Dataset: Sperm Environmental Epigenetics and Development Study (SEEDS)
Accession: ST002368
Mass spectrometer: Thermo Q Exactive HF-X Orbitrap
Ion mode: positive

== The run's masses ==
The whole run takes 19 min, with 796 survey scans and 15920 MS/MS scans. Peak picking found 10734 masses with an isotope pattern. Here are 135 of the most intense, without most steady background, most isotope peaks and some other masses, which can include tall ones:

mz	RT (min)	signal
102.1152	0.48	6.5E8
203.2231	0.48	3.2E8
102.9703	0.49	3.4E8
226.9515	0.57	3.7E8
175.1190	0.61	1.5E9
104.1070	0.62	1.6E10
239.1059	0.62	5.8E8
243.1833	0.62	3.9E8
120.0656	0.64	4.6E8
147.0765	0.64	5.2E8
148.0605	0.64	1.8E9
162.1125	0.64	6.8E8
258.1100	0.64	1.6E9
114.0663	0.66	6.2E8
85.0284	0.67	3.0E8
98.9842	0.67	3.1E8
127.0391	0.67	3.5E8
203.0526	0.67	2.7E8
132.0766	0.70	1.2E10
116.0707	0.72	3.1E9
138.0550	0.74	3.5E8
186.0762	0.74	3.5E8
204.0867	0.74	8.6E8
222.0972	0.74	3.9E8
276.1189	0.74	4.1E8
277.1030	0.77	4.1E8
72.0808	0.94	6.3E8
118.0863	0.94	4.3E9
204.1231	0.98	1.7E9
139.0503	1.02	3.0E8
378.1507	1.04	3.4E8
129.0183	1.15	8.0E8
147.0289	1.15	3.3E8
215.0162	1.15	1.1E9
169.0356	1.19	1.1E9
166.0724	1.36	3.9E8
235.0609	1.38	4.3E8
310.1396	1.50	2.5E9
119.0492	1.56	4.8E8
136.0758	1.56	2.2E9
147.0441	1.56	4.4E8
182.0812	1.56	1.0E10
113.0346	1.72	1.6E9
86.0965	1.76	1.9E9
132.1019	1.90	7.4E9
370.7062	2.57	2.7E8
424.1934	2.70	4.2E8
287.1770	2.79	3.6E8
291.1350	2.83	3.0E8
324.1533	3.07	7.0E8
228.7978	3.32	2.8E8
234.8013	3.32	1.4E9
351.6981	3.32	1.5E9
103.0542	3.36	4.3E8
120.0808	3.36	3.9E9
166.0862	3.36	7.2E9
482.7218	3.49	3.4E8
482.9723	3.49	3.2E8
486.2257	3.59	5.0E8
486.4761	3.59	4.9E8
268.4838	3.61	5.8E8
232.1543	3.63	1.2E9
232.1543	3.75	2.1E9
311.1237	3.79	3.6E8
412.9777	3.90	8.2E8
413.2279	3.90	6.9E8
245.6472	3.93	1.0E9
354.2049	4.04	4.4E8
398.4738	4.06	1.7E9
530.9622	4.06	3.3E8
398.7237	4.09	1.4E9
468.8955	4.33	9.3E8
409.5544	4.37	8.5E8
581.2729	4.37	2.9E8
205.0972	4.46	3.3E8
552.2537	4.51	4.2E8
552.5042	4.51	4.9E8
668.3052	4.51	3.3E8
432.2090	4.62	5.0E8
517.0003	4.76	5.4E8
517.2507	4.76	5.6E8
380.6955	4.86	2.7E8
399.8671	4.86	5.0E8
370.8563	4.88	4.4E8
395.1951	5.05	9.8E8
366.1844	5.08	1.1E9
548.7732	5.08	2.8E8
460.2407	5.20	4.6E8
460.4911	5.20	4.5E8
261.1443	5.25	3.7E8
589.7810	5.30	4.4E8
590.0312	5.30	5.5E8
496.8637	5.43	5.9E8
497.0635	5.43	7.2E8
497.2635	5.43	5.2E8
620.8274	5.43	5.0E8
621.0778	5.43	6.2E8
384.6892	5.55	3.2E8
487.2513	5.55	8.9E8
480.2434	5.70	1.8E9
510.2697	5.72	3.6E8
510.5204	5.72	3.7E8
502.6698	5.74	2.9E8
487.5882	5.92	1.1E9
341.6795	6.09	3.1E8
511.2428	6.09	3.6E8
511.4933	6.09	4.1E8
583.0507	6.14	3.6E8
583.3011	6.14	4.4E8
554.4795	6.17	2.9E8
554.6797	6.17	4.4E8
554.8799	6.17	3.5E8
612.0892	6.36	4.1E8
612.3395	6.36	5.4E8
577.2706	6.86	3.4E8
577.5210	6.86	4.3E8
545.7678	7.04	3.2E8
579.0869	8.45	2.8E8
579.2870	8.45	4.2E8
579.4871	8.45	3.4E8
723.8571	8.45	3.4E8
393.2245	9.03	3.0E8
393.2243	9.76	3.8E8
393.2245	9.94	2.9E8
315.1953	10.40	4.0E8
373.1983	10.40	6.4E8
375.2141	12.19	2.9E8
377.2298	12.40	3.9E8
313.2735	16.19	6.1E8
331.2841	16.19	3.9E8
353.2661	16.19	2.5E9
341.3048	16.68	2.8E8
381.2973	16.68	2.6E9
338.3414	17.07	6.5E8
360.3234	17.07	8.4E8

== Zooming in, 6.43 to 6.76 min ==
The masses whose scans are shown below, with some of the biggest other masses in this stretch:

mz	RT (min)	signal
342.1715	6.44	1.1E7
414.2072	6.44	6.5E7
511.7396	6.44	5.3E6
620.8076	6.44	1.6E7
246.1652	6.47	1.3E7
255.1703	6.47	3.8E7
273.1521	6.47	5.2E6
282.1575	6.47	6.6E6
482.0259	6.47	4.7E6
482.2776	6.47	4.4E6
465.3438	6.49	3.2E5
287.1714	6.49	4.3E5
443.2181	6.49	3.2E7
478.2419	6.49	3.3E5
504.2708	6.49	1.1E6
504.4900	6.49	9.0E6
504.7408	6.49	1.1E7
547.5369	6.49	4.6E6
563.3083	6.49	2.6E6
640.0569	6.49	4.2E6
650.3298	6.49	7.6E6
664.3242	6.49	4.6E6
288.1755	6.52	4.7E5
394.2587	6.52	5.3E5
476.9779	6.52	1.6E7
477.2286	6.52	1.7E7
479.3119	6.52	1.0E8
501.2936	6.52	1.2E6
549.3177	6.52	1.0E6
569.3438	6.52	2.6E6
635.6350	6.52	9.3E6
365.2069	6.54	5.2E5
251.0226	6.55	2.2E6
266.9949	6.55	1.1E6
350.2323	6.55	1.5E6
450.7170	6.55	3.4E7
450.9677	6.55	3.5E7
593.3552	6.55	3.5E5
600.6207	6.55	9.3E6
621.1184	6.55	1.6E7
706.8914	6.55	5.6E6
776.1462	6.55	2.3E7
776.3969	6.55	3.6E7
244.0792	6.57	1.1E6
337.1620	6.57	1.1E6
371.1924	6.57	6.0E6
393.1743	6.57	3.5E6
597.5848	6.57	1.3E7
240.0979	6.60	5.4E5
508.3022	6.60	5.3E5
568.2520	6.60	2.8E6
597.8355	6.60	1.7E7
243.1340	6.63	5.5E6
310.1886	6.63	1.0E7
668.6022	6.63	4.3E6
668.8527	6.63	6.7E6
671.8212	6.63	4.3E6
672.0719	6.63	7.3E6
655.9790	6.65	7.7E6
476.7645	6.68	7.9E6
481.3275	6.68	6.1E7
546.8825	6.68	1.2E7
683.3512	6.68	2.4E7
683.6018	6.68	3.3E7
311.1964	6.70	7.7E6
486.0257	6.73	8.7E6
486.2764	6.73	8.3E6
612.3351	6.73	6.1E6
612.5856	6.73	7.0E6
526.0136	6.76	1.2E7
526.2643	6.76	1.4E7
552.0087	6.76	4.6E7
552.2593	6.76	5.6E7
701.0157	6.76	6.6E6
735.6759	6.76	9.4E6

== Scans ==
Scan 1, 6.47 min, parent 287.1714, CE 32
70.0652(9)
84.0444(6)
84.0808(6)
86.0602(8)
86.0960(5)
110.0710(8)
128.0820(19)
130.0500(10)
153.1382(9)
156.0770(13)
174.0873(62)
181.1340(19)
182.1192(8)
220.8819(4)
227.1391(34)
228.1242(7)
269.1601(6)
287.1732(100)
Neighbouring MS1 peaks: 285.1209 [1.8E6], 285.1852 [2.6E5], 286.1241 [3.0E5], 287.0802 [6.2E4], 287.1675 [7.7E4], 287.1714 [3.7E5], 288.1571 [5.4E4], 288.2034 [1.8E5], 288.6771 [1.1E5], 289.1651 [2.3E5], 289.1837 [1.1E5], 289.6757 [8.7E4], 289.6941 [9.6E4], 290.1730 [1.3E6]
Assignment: C12H23N4O4+; most likely C12H22N4O4 as [M+H]+. No structure assigned. Class: Carboxylic acids and derivatives.
Peaks: 70.0652: C4H8N+; 84.0444: C4H6NO+; 84.0808: C5H10N+; 86.0602: C4H8NO+; 86.0960: C5H12N+; 110.0710: C5H8N3+; 128.0820: C5H10N3O+; 130.0500: C5H8NO3+; 153.1382: C9H17N2+; 156.0770: C6H10N3O2+; 174.0873: C6H12N3O3+; 181.1340: C10H17N2O+; 227.1391: C11H19N2O3+; 228.1242: C11H18NO4+; 287.1732: C12H23N4O4+ (precursor)

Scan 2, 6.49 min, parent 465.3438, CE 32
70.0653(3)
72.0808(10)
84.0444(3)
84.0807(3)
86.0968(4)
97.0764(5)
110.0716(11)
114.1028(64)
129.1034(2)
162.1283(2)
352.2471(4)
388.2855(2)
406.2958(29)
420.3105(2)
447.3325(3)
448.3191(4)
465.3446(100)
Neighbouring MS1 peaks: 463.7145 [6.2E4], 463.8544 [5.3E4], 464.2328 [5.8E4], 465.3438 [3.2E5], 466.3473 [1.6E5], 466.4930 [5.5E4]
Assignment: Ion formula C25H45N4O4+; adduct and structure open.
Peaks: 70.0653: C4H8N+; 72.0808: C4H10N+; 84.0444: C4H6NO+; 84.0807: C5H10N+; 86.0968: C5H12N+; 97.0764: C5H9N2+; 110.0716: C5H8N3+; 114.1028: C5H12N3+; 406.2958: C24H40NO4+; 447.3325: C25H43N4O3+; 448.3191: C25H42N3O4+; 465.3446: C25H45N4O4+ (precursor)

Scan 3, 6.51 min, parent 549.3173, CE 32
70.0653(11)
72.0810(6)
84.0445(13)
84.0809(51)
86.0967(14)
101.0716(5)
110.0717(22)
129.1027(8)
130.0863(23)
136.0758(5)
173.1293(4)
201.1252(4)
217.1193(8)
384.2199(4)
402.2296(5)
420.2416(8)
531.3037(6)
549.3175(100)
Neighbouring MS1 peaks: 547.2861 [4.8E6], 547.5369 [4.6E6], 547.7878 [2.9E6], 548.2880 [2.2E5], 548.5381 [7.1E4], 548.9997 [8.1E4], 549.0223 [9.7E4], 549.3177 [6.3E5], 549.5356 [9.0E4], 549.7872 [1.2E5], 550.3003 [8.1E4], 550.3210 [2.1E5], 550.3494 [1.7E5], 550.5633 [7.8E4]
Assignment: Fragments with one fitting formula: 173.1293 C8H17N2O2+, 136.0758 C8H10NO+, 130.0863 C6H12NO2+, 129.1027 C6H13N2O+, 110.0717 C5H8N3+, 101.0716 C4H9N2O+, 86.0967 C5H12N+, 84.0809 C5H10N+, 84.0445 C4H6NO+, 72.0810 C4H10N+, 70.0653 C4H8N+. Formula: undetermined. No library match.

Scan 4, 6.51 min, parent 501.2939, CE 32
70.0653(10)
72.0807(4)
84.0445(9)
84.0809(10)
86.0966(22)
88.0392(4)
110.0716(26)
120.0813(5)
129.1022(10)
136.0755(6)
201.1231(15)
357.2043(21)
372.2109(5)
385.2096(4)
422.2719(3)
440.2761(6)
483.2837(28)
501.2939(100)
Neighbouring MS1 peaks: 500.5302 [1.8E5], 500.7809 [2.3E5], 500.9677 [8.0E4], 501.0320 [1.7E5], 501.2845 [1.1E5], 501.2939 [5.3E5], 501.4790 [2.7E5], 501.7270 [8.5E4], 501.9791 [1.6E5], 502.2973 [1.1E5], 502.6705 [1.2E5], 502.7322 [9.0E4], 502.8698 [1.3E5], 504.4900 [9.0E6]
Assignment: Ion formula C26H42N2NaO6+; adduct and structure open. This ion alone may not settle the call.
Peaks: 70.0653: C4H8N+; 72.0807: C4H10N+; 84.0445: C4H6NO+; 84.0809: C5H10N+; 86.0966: C5H12N+; 88.0392: C3H6NO2+; 120.0813: C8H10N+; 129.1022: C6H13N2O+; 136.0755: C8H10NO+; 201.1231: C9H17N2O3+; 357.2043: C20H30NaO4+; 385.2096: C20H30N2NaO4+; 440.2761: C25H39NNaO4+; 483.2837: C26H40N2NaO5+; 501.2939: C26H42N2NaO6+ (precursor)

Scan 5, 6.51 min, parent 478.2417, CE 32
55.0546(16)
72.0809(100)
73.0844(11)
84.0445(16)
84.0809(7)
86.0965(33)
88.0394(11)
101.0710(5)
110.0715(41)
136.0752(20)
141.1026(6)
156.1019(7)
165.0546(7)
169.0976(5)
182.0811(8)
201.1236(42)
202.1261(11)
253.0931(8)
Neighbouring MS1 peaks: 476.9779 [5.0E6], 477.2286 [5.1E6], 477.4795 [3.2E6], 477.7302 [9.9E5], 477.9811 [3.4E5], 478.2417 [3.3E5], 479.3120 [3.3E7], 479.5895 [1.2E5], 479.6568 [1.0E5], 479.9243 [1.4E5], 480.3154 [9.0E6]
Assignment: Fragments with one fitting formula: 156.1019 C8H14NO2+, 141.1026 C7H13N2O+, 110.0715 C5H8N3+, 88.0394 C3H6NO2+, 86.0965 C5H12N+, 84.0809 C5H10N+, 84.0445 C4H6NO+, 72.0809 C4H10N+, 55.0546 C4H7+. Formula: undetermined. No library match. The spectrum may be mixed.

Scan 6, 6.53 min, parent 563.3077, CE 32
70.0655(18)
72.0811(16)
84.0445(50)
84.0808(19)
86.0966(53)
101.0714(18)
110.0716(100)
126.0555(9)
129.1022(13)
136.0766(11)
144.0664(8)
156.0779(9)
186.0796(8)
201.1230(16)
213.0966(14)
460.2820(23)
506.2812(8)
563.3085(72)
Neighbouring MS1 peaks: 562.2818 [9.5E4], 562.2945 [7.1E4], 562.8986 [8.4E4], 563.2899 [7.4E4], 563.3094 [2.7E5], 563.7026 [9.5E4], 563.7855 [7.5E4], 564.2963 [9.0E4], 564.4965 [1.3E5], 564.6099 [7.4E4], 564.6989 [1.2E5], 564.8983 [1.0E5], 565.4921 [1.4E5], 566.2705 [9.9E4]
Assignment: Best ion formula, uncertain: C28H43N4O8+. This ion alone may not settle the call. The spectrum may be mixed.
Peaks: 70.0655: C4H8N+; 72.0811: C4H10N+; 84.0445: C4H6NO+; 84.0808: C5H10N+; 86.0966: C5H12N+; 101.0714: C4H9N2O+; 110.0716: C5H8N3+; 126.0555: C6H8NO2+; 129.1022: C6H13N2O+; 136.0766: C8H10NO+; 144.0664: C6H10NO3+; 201.1230: C9H17N2O3+; 213.0966: C7H17O7+; 460.2820: C25H38N3O5+; 563.3085: C28H43N4O8+ (precursor)

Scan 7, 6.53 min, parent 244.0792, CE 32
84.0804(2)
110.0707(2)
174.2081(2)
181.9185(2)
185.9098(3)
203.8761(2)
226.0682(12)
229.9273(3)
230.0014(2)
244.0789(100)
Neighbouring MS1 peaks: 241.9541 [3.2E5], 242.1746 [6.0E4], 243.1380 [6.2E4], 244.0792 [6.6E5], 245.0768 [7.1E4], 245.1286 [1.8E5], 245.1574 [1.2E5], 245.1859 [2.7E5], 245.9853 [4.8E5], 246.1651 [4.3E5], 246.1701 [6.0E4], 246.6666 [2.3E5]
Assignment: C8H15NNaO6+; most likely C8H15NO6 as [M+Na]+. No structure assigned. Class: Organooxygen compounds.
Peaks: 84.0804: C5H10N+; 226.0682: C8H13NNaO5+; 244.0789: C8H15NNaO6+ (precursor)
Candidates for C8H15NO6 [M+Na]+, with the chance of each: N-Acetyl-D-Mannosamine, CC(=O)NC(C=O)C(O)C(O)C(O)CO (14%); N-acetylglucosamine, CC(=O)NC1C(O)OC(CO)C(O)C1O (6%); none of these (80%)

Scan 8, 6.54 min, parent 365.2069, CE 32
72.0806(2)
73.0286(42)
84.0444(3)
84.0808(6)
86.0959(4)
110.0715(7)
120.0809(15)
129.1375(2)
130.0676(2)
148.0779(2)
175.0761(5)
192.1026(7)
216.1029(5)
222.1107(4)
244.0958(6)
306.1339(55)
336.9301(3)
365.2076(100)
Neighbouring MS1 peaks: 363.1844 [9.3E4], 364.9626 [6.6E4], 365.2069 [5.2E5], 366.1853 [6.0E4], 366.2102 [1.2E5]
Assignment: Losses from the precursor: C3H9N to 306.1339. Tentative formulas, best first: C19H29N2O5+ 0.79. The first would be C19H28N2O5 as [M+H]+. Under C19H29N2O5+: assigned ions: 306.1339 C16H20NO5+, 216.1029 C13H14NO2+, 192.1026 C11H14NO2+, 175.0761 C11H11O2+, 120.0809 C8H10N+, 86.0959 C5H12N+, 84.0808 C5H10N+, 84.0444 C4H6NO+, 73.0286 C3H5O2+, 72.0806 C4H10N+. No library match.

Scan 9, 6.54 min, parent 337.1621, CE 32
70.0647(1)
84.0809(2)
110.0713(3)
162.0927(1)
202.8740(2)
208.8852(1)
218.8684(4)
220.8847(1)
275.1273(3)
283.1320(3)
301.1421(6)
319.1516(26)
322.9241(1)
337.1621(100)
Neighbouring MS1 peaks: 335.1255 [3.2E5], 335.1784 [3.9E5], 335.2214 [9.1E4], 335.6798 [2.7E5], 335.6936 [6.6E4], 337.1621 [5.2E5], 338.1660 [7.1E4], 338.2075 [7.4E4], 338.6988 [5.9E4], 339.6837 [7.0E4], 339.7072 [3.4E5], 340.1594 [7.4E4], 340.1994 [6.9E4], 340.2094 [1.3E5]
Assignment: C16H26NaO6+; most likely C16H26O6 as [M+Na]+. No structure assigned.
Peaks: 319.1516: C16H24NaO5+; 337.1621: C16H26NaO6+ (precursor)

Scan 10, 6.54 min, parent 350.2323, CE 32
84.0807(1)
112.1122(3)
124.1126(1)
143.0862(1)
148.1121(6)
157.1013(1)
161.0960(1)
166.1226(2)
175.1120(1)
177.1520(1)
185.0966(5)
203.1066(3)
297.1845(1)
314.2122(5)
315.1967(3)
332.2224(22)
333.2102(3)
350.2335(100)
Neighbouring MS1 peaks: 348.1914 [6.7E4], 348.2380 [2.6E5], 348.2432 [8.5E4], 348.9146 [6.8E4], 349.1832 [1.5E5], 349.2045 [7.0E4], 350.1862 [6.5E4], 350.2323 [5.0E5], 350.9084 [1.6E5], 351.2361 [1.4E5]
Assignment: Ion formula C20H32NO4+; adduct and structure open.
Peaks: 84.0807: C5H10N+; 112.1122: C7H14N+; 124.1126: C8H14N+; 143.0862: C11H11+; 148.1121: C10H14N+; 157.1013: C12H13+; 161.0960: C11H13O+; 166.1226: C10H16NO+; 175.1120: C12H15O+; 185.0966: C13H13O+; 203.1066: C13H15O2+; 297.1845: C20H25O2+; 314.2122: C20H28NO2+; 315.1967: C20H27O3+; 332.2224: C20H30NO3+; 350.2335: C20H32NO4+ (precursor)

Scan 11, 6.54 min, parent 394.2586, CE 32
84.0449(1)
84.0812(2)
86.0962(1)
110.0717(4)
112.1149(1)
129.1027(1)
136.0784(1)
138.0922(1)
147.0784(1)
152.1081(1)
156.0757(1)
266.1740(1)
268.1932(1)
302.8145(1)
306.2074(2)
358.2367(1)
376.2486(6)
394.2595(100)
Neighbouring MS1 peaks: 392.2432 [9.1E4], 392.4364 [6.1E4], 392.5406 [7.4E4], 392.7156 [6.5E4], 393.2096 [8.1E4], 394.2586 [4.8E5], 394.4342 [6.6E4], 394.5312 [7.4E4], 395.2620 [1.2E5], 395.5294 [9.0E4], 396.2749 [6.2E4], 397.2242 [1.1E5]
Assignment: Best ion formula, uncertain: C22H36NO5+.
Peaks: 84.0449: C4H6NO+; 84.0812: C5H10N+; 86.0962: C5H12N+; 138.0922: C8H12NO+; 152.1081: C9H14NO+; 306.2074: C18H28NO3+; 358.2367: C22H32NO3+; 376.2486: C22H34NO4+; 394.2595: C22H36NO5+ (precursor)

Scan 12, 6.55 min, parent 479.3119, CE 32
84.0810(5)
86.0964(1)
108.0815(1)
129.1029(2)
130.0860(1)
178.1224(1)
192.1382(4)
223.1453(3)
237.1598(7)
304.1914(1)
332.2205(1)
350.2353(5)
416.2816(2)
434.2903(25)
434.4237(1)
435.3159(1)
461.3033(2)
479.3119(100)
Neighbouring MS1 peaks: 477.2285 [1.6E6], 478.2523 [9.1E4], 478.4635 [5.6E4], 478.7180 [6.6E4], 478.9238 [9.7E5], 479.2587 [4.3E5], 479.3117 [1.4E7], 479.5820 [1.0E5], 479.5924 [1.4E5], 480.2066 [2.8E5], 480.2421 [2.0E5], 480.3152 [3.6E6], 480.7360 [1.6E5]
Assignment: Ion formula C26H43N2O6+; adduct and structure open. Class: Carboxylic acids and derivatives.
Peaks: 84.0810: C5H10N+; 86.0964: C5H12N+; 108.0815: C7H10N+; 129.1029: C6H13N2O+; 130.0860: C6H12NO2+; 178.1224: C11H16NO+; 192.1382: C12H18NO+; 223.1453: C12H19N2O2+; 237.1598: C13H21N2O2+; 304.1914: C18H26NO3+; 350.2353: C23H30N2O+•; 434.2903: C25H40NO5+; 479.3119: C26H43N2O6+ (precursor)

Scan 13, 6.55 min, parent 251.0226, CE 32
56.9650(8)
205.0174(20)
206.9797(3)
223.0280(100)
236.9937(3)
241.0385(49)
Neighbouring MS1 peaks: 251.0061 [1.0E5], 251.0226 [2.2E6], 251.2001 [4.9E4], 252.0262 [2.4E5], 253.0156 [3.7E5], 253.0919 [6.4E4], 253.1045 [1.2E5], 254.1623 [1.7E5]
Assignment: Likely metal adduct ion.

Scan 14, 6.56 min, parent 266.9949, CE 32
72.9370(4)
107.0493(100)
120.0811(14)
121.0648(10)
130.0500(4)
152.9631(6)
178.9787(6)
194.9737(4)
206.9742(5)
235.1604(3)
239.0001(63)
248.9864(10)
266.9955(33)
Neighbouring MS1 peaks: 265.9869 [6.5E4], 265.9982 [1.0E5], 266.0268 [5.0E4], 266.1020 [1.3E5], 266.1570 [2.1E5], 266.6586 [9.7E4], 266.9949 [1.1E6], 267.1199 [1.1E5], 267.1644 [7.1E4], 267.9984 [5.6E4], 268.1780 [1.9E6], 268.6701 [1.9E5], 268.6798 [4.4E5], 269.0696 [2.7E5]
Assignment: Losses from the precursor: CO to 239.0001. Formula: undetermined. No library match.

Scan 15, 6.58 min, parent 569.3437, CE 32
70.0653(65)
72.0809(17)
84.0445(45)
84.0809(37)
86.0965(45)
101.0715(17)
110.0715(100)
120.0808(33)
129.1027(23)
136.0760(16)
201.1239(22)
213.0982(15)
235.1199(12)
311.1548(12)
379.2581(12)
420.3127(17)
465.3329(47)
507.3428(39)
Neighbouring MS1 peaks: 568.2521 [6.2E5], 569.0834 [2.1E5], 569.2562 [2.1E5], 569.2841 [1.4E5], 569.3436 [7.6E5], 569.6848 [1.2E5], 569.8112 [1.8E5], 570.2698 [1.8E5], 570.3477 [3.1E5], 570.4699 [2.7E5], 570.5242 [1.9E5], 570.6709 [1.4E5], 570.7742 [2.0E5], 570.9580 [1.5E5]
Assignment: Fragments with one fitting formula: 136.0760 C8H10NO+, 129.1027 C6H13N2O+, 120.0808 C8H10N+, 110.0715 C5H8N3+, 101.0715 C4H9N2O+, 86.0965 C5H12N+, 84.0809 C5H10N+, 84.0445 C4H6NO+, 72.0809 C4H10N+, 70.0653 C4H8N+. Formula: undetermined. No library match. The spectrum may be mixed.

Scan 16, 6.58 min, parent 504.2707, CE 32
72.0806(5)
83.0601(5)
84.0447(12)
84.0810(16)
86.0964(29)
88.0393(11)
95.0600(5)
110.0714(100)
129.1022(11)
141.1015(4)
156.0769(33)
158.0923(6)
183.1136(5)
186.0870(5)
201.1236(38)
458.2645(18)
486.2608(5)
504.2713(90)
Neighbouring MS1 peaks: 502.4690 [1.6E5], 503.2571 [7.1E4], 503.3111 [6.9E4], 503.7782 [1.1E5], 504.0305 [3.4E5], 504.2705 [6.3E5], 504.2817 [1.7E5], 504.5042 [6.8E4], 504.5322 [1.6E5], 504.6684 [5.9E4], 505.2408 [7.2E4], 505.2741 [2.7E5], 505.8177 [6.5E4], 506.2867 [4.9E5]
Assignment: Tentative formulas, best first: C26H38N3O7+ 0.84. The first would be C26H37N3O7 as [M+H]+. Under C26H38N3O7+: assigned ions: 486.2608 C26H36N3O6+, 458.2645 C25H36N3O5+, 201.1236 C9H17N2O3+, 186.0870 C7H12N3O3+, 183.1136 C9H15N2O2+, 158.0923 C6H12N3O2+, 156.0769 C6H10N3O2+, 141.1015 C7H13N2O+, 129.1022 C6H13N2O+, 110.0714 C5H8N3+, 95.0600 C5H7N2+, 88.0393 C3H6NO2+, 86.0964 C5H12N+, 84.0810 C5H10N+, 84.0447 C4H6NO+, 83.0601 C4H7N2+, 72.0806 C4H10N+. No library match. The spectrum may be mixed.

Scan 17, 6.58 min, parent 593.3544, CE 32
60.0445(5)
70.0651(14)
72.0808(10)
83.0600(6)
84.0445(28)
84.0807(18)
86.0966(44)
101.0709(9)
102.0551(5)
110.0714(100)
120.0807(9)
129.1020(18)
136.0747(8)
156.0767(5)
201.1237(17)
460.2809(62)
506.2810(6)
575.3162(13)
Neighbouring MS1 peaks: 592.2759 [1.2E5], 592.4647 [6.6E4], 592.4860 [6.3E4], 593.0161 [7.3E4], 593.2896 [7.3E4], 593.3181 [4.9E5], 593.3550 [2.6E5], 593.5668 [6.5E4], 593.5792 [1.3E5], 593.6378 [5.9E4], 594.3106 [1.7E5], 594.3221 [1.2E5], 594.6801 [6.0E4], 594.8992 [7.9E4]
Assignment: Fragments with one fitting formula: 156.0767 C6H10N3O2+, 129.1020 C6H13N2O+, 120.0807 C8H10N+, 110.0714 C5H8N3+, 101.0709 C4H9N2O+, 86.0966 C5H12N+, 84.0807 C5H10N+, 84.0445 C4H6NO+, 83.0600 C4H7N2+, 72.0808 C4H10N+, 70.0651 C4H8N+, 60.0445 C2H6NO+. Tentative formulas, best first: C30H49N4O8+ 0.50. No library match. The spectrum may be mixed.

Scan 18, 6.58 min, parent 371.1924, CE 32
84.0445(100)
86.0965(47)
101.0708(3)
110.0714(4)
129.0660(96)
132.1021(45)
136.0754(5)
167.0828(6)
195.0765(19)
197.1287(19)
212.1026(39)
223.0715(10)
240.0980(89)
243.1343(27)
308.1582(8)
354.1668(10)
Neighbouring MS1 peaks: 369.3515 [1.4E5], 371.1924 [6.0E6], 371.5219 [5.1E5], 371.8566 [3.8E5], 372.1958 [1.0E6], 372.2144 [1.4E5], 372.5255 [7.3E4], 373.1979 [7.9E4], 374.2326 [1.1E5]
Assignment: C16H27N4O6+; most likely C16H26N4O6 as [M+H]+. No structure assigned.
Peaks: 84.0445: C4H6NO+; 86.0965: C5H12N+; 129.0660: C5H9N2O2+; 132.1021: C6H14NO2+; 136.0754: C8H10NO+; 195.0765: C9H11N2O3+; 197.1287: C10H17N2O2+; 212.1026: C9H14N3O3+; 223.0715: C10H11N2O4+; 240.0980: C10H14N3O4+; 243.1343: C11H19N2O4+; 354.1668: C16H24N3O6+
Candidates for C16H26N4O6 [M+H]+, with the chance of each: CC(C)CC(NC(=O)C(CCC(N)=O)NC(=O)C1CCC(=O)N1)C(=O)O (in silico) (9%); CCC(C)C(NC(=O)C(CCC(N)=O)NC(=O)C1CCC(=O)N1)C(=O)O (in silico) (3%); none of these (88%)

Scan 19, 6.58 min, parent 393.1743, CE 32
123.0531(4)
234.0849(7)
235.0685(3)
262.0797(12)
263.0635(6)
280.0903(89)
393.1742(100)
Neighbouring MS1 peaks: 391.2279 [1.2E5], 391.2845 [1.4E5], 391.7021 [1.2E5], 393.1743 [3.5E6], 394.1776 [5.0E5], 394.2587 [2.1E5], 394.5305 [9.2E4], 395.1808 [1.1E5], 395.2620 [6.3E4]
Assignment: Elutes with scan 18, and together they fit one molecule, C16H26N4O6, as [M+H]+ there and [M+Na]+ here. That would make the ion C16H26N4NaO6+.
Peaks: 123.0531: C4H8N2NaO+; 234.0849: C9H13N3NaO3+; 262.0797: C10H13N3NaO4+; 263.0635: C10H12N2NaO5+; 280.0903: C10H15N3NaO5+; 393.1742: C16H26N4NaO6+ (precursor)
Candidates for C16H26N4O6 [M+Na]+, with the chance of each: CCC(C)C(NC(=O)C(CCC(N)=O)NC(=O)C1CCC(=O)N1)C(=O)O (in silico) (7%); CC(C)CC(NC(=O)C(CCC(N)=O)NC(=O)C1CCC(=O)N1)C(=O)O (in silico) (3%); none of these (90%)

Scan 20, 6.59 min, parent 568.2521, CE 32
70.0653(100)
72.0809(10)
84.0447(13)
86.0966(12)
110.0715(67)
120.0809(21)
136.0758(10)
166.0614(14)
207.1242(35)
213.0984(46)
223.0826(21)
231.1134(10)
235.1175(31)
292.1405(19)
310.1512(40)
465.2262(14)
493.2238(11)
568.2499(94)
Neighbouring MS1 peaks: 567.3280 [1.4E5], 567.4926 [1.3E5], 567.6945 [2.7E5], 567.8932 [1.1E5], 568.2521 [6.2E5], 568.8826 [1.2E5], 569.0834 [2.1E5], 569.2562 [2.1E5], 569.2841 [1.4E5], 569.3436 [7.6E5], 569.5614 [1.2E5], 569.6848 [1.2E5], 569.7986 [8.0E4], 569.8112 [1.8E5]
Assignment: C27H34N7O7+; most likely C27H33N7O7 as [M+H]+. No structure assigned. Class: Polypeptides.
Peaks: 70.0653: C4H8N+; 72.0809: C4H10N+; 84.0447: C4H6NO+; 86.0966: C5H12N+; 110.0715: C5H8N3+; 120.0809: C8H10N+; 136.0758: C8H10NO+; 166.0614: C7H8N3O2+; 207.1242: C10H15N4O+; 213.0984: C8H13N4O3+; 223.0826: C9H11N4O3+; 231.1134: C13H15N2O2+; 235.1175: C10H19O6+; 292.1405: C13H18N5O3+; 310.1512: C13H20N5O4+; 568.2499: C27H34N7O7+ (precursor)
Candidates for C27H33N7O7 [M+H]+, with the chance of each: O=C(O)CNC(=O)C(Cc1cnc[nH]1)NC(=O)C1CCCN1C(=O)C(Cc1ccccc1)NC(=O)C1CCC(=O)N1 (in silico) (22%); none of these (78%)

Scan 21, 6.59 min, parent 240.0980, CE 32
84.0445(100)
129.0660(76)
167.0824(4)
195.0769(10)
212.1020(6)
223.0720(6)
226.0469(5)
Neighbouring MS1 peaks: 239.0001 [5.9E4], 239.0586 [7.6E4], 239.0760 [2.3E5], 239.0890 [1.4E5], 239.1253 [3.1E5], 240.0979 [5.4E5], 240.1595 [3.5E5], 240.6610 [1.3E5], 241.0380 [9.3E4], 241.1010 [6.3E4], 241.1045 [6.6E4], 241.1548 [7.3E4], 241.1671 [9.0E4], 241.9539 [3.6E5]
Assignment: Ion formula C10H14N3O4+; adduct and structure open. Class: Carboxylic acids and derivatives.
Peaks: 84.0445: C4H6NO+; 129.0660: C5H9N2O2+; 167.0824: C8H11N2O2+; 195.0769: C9H11N2O3+; 223.0720: C10H11N2O4+

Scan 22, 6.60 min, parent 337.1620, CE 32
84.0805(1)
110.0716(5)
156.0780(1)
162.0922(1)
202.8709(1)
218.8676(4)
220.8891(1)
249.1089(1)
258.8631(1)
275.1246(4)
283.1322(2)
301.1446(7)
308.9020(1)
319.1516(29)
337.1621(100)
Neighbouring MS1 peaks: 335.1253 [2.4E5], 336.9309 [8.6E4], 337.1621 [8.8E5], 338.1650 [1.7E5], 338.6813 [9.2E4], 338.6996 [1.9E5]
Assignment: C16H26NaO6+; most likely C16H26O6 as [M+Na]+. No structure assigned.
Peaks: 319.1516: C16H24NaO5+; 337.1621: C16H26NaO6+ (precursor)

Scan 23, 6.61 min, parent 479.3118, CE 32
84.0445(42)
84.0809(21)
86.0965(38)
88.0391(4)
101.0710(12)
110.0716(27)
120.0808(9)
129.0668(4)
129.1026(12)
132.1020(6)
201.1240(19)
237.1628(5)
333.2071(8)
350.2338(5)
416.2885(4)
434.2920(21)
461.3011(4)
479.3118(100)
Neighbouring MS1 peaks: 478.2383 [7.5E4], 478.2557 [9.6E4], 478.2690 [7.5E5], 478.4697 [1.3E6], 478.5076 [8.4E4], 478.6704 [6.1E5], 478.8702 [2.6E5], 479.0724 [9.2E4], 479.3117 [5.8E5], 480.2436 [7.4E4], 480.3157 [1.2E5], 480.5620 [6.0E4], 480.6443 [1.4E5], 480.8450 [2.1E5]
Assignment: Ion formula C26H43N2O6+; adduct and structure open. This scan alone may not settle the call. The spectrum may be mixed.
Peaks: 84.0445: C4H6NO+; 84.0809: C5H10N+; 86.0965: C5H12N+; 88.0391: C3H6NO2+; 101.0710: C4H9N2O+; 120.0808: C8H10N+; 129.0668: C5H9N2O2+; 129.1026: C6H13N2O+; 132.1020: C6H14NO2+; 201.1240: C9H17N2O3+; 333.2071: C20H29O4+; 350.2338: C20H32NO4+; 434.2920: C25H40NO5+; 461.3011: C26H41N2O5+; 479.3118: C26H43N2O6+ (precursor)

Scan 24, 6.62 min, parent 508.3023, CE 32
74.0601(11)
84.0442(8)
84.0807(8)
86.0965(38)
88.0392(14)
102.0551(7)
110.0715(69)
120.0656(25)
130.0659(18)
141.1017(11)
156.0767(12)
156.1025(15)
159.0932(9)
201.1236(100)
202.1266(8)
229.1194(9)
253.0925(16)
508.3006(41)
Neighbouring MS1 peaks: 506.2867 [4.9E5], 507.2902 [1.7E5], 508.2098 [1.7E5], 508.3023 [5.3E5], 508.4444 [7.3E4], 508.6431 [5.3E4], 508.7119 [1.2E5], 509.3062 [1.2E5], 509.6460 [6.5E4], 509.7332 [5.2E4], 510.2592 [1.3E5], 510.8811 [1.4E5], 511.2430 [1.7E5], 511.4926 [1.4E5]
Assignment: Fragments with one fitting formula: 156.1025 C8H14NO2+, 156.0767 C6H10N3O2+, 120.0656 C4H10NO3+, 110.0715 C5H8N3+, 102.0551 C4H8NO2+, 88.0392 C3H6NO2+, 86.0965 C5H12N+, 84.0807 C5H10N+, 84.0442 C4H6NO+, 74.0601 C3H8NO+. Formula: undetermined. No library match.

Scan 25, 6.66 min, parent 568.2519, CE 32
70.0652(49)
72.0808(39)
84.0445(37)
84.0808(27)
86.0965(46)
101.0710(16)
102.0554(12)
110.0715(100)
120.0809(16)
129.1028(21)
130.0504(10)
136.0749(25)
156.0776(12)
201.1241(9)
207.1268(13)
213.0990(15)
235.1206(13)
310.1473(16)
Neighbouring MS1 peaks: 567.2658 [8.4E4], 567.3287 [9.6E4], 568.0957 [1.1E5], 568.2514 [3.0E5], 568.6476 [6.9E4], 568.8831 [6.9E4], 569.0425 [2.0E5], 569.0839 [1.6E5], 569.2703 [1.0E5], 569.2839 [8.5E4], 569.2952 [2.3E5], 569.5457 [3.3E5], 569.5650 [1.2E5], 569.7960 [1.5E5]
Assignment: C27H34N7O7+; most likely C27H33N7O7 as [M+H]+. No structure assigned. Class: Polypeptides. This scan alone may not settle the call. The spectrum may be mixed.
Peaks: 70.0652: C4H8N+; 72.0808: C4H10N+; 84.0445: C4H6NO+; 84.0808: C5H10N+; 86.0965: C5H12N+; 101.0710: C4H9N2O+; 102.0554: C4H8NO2+; 110.0715: C5H8N3+; 120.0809: C8H10N+; 129.1028: C6H13N2O+; 130.0504: C5H8NO3+; 136.0749: C8H10NO+; 156.0776: C6H10N3O2+; 201.1241: C9H17N2O3+; 213.0990: C8H13N4O3+; 235.1206: C13H17NO3+•; 310.1473: C8H20N7O6+
Candidates for C27H33N7O7 [M+H]+, with the chance of each: O=C(O)CNC(=O)C(Cc1cnc[nH]1)NC(=O)C1CCCN1C(=O)C(Cc1ccccc1)NC(=O)C1CCC(=O)N1 (in silico) (20%); none of these (80%)

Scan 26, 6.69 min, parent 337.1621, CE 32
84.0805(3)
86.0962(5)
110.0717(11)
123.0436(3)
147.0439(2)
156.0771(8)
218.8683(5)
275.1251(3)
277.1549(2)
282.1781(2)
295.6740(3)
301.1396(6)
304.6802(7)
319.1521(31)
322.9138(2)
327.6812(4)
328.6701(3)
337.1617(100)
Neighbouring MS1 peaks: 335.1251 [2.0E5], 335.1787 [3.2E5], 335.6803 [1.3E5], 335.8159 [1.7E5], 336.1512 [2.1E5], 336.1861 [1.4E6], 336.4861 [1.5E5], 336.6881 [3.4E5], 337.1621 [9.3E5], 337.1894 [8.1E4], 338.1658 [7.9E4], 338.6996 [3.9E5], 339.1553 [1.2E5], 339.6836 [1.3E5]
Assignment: Losses from the precursor: H2O to 319.1521. Tentative formulas, best first: C14H21N6O4+ 0.84. The first would be C14H20N6O4 as [M+H]+. Under C14H21N6O4+: peaks explained: 319.1521 C14H19N6O3+, 275.1251 C12H15N6O2+, 156.0771 C6H10N3O2+, 147.0439 C9H7O2+, 123.0436 C7H7O2+, 110.0717 C5H8N3+, 86.0962 C5H12N+, 84.0805 C5H10N+. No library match.

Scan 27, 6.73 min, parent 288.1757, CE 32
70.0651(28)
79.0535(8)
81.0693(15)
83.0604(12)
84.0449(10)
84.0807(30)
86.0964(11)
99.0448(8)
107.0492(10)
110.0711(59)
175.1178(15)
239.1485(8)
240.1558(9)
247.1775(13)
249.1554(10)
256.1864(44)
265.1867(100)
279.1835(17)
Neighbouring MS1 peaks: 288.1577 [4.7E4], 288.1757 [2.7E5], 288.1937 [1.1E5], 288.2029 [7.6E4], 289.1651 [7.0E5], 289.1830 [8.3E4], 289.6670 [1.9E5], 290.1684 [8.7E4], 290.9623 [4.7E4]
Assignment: Fragments with one fitting formula: 110.0711 C5H8N3+, 86.0964 C5H12N+, 84.0807 C5H10N+, 84.0449 C4H6NO+, 83.0604 C4H7N2+, 70.0651 C4H8N+. Formula: undetermined. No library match. The spectrum may be mixed.

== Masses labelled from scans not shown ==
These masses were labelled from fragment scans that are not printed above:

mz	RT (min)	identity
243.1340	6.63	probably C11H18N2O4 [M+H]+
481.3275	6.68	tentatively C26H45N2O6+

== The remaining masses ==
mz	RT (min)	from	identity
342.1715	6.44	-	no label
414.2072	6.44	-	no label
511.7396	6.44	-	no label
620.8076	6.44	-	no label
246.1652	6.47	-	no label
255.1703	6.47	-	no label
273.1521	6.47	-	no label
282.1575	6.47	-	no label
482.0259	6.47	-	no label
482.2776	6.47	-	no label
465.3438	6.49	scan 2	C25H45N4O4+
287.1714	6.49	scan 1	probably C12H22N4O4 [M+H]+
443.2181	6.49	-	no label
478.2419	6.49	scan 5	no label
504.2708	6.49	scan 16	no label
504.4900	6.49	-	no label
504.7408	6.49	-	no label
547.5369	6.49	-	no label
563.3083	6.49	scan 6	tentatively C28H43N4O8+ (the spectrum may be mixed)
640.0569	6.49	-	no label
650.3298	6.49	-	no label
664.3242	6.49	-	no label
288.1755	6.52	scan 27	no label
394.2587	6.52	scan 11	tentatively C22H36NO5+
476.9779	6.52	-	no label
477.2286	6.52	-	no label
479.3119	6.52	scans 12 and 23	C26H43N2O6+
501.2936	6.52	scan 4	probably C26H42N2NaO6+
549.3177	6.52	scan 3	no label
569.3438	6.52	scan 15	no label
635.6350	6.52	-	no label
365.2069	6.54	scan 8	no label
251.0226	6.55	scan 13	probably a metal adduct ion
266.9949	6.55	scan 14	no label
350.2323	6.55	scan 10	C20H32NO4+
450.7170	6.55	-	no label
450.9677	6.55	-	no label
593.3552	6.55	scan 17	no label
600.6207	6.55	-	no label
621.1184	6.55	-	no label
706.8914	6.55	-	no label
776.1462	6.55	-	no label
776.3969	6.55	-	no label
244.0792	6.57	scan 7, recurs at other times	probably C8H15NO6 [M+Na]+ (perhaps background, or a peak's tail)
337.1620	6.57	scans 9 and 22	probably C16H26O6 [M+Na]+
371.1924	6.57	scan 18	probably C16H26N4O6 [M+H]+
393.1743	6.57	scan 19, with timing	probably [M+Na]+ of the molecule that gives 371.1924 (C16H26N4O6)
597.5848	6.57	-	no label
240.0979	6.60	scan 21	C10H14N3O4+
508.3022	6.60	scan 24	no label
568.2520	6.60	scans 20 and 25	probably C27H33N7O7 [M+H]+
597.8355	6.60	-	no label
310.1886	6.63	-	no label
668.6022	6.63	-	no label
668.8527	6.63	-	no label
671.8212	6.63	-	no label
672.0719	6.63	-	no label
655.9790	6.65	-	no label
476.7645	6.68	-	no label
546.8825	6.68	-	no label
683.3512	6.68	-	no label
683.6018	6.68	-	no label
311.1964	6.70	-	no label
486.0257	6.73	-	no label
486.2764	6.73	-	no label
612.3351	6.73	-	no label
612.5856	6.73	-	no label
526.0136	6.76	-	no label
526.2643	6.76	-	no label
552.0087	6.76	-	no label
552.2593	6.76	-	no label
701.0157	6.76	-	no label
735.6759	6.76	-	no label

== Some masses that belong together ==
- At 6.57 min, 2 masses probably come from one molecule, C16H26N4O6: 371.1924 [M+H]+ and 393.1743 [M+Na]+.